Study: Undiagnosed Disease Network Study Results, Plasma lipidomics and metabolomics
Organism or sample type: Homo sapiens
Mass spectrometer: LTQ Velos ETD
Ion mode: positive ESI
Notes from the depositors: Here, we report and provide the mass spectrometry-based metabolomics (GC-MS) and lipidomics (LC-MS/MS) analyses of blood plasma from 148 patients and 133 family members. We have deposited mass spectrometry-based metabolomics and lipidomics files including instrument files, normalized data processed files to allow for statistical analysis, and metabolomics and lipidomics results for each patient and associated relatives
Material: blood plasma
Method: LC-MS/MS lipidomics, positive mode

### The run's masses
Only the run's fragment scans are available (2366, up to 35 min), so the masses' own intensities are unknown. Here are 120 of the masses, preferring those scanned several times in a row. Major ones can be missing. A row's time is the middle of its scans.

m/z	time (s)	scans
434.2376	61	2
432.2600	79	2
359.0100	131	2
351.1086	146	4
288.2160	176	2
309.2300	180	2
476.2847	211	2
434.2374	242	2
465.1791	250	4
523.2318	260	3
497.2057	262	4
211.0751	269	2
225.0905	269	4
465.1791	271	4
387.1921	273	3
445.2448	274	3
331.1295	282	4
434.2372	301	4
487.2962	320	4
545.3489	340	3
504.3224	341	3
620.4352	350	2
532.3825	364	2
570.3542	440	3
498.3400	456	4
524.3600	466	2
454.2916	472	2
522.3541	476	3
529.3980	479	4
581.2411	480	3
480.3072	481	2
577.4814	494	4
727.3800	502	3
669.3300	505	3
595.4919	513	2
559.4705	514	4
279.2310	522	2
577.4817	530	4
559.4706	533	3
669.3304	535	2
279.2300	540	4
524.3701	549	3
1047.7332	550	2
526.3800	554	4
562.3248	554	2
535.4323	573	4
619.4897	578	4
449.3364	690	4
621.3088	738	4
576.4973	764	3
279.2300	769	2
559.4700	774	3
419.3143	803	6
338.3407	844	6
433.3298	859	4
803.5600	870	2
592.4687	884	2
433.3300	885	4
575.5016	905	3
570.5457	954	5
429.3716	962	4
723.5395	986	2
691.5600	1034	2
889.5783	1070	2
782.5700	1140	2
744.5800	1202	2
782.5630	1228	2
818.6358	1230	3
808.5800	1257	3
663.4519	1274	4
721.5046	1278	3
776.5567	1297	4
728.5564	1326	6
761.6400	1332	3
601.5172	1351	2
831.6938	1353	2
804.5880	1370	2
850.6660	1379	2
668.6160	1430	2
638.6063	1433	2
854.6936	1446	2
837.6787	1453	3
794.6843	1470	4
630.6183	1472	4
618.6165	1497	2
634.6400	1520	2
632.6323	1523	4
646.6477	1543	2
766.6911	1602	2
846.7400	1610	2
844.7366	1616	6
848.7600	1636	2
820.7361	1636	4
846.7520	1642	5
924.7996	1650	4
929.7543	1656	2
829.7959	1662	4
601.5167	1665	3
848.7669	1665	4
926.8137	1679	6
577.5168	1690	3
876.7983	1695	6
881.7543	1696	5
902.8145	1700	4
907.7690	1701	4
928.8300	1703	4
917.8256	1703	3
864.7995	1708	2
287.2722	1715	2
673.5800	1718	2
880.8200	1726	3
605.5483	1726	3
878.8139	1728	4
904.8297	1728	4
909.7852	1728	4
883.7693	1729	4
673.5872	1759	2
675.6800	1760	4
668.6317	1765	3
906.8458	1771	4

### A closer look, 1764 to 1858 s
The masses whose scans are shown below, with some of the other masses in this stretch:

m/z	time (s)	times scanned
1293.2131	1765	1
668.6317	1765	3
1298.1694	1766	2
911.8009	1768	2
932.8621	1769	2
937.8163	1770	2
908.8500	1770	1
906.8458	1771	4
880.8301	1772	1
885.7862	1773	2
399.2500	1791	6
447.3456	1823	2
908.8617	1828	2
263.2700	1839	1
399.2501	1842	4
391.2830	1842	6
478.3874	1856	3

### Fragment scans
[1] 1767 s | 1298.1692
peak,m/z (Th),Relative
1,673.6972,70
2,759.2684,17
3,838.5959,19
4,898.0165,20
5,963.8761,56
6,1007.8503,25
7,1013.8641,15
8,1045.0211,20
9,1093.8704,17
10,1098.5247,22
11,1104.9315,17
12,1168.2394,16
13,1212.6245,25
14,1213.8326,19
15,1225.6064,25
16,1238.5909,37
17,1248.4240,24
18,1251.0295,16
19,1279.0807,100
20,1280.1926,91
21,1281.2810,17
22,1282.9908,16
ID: Best ion formula, uncertain: C90H153O4+. This ion alone may not settle the call.

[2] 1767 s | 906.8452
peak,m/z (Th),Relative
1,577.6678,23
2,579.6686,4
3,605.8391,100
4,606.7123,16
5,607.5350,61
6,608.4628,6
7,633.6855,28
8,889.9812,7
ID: Best ion formula, uncertain: C57H112NO6+. A better scan would help confirm this.

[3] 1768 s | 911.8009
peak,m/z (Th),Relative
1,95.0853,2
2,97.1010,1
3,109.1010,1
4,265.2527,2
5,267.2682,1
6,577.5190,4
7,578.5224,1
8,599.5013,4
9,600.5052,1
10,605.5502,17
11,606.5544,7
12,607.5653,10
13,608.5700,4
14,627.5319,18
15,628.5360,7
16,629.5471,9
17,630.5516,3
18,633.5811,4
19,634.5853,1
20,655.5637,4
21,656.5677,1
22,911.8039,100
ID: Ion C57H108NaO6+, likely [M+Na]+ of C57H108O6; structure open. Likely class: Glycerolipids.
Fragment ions: 95.0853 = C7H11+; 97.1010 = C7H13+; 109.1010 = C8H13+; 265.2527 = C18H33O+; 267.2682 = C18H35O+; 577.5190 = C37H69O4+; 599.5013 = C37H68NaO4+; 605.5502 = C39H73O4+; 627.5319 = C39H72NaO4+; 633.5811 = C41H77O4+; 655.5637 = C41H76NaO4+; 911.8039 = precursor

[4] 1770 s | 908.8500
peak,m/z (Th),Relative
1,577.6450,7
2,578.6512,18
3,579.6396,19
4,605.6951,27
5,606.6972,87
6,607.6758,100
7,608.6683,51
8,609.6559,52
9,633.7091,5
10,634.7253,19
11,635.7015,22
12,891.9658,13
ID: Best ion formula, uncertain: C57H112NO6+. The selected precursor is its M+2 isotope peak.

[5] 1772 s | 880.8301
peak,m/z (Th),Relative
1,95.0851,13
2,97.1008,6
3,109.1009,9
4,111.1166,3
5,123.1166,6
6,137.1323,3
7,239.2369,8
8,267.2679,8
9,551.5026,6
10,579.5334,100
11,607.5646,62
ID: [M+NH4]+ of TG 52:0, C55H106O6 (rule-based lipid annotation). Only the total of carbons and double bonds is known.
Fragment ions: 95.0851 = C7H11+; 97.1008 = C7H13+; 109.1009 = C8H13+; 123.1166 = C9H15+; 239.2369 = C16H31O+; 267.2679 = C18H35O+; 551.5026 = C35H67O4+; 579.5334 = C37H71O4+; 607.5646 = C39H75O4+

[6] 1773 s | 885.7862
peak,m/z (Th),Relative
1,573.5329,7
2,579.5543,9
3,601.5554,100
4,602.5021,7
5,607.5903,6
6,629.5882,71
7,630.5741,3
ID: Elutes with scan 5, and the two masses fit one molecule, C55H106O6, as [M+NH4]+ there and [M+Na]+ here. That would make the ion C55H106NaO6+.
Fragment ions: 601.5554 = C40H73O3+; 629.5882 = C42H77O3+

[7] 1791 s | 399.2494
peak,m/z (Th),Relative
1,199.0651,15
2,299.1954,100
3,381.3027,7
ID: The ion is C18H40O7P+. A better scan would help confirm this.

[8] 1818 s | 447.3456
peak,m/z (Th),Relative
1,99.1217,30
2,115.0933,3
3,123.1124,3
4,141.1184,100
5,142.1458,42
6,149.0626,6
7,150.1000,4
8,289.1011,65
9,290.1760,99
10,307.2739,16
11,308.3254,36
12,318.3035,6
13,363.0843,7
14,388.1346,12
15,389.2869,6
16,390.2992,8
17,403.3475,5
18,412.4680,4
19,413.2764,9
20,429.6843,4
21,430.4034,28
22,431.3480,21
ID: Best ion formula, uncertain: C28H47O4+. A better scan would help confirm this. Much of the strong signal is not assigned to this ion.

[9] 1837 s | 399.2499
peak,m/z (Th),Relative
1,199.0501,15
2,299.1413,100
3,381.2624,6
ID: The ion is C18H40O7P+. A better scan would help confirm this. Much of the strong signal is not assigned to this ion.

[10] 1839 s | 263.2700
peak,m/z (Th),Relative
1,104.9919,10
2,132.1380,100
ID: Best ion formula, uncertain: C14H35N2O2+.
Fragment ions: 132.1380 = C7H18NO+

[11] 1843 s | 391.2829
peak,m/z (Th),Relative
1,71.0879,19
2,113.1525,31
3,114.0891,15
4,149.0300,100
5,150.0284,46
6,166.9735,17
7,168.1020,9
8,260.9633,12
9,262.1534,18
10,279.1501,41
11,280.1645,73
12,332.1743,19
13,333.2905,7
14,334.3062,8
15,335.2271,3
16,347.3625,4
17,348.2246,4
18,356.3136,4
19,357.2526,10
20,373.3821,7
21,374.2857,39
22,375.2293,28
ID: The ion is C24H39O4+. A better scan would help confirm this. Much of the strong signal is not assigned to this ion.

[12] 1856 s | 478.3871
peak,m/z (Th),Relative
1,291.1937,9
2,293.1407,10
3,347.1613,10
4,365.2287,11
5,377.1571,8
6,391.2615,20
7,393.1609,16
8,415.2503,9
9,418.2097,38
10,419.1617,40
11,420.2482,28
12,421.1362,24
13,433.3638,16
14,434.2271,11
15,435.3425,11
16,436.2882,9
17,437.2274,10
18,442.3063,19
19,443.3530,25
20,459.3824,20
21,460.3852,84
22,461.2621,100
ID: Best ion formula, uncertain: C29H52NO4+. A better scan would help confirm this.

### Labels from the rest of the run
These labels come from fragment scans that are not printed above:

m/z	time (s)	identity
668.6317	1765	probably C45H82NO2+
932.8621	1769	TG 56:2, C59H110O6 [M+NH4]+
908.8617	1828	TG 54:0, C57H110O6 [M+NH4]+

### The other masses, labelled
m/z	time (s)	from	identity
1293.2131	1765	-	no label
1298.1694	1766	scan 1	tentatively C90H153O4+
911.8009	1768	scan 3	probably C57H108O6 [M+Na]+
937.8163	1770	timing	probably [M+Na]+ of the molecule that gives 932.8621 (TG 56:2)
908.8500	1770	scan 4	perhaps an isotope peak of C57H112NO6+
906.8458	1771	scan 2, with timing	probably [M+NH4]+ of the molecule that gives 911.8009 (C57H108O6)
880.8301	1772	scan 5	TG 52:0, C55H106O6 [M+NH4]+
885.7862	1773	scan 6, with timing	probably [M+Na]+ of the molecule that gives 880.8301 (TG 52:0)
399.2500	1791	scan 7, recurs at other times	probably C18H40O7P+ (perhaps background, or a peak's tail)
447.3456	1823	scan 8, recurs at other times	tentatively C28H47O4+ (the spectrum may be mixed) (perhaps background, or a peak's tail)
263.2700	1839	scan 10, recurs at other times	tentatively C14H35N2O2+ (perhaps background, or a peak's tail)
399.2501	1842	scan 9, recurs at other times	probably C18H40O7P+ (the spectrum may be mixed) (perhaps background, or a peak's tail)
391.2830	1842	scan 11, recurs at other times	probably C24H39O4+ (the spectrum may be mixed) (perhaps background, or a peak's tail)
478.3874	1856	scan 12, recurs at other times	tentatively C29H52NO4+ (perhaps background, or a peak's tail)

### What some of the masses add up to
- At 1768 s, 2 masses probably come from one molecule, C57H108O6: 911.8009 [M+Na]+ and 906.8458 [M+NH4]+.
- At 1769 s, 2 masses probably come from one molecule, TG 56:2 (C59H110O6): 932.8621 [M+NH4]+ and 937.8163 [M+Na]+.
- At 1772 s, 2 masses probably come from one molecule, TG 52:0 (C55H106O6): 880.8301 [M+NH4]+ and 885.7862 [M+Na]+.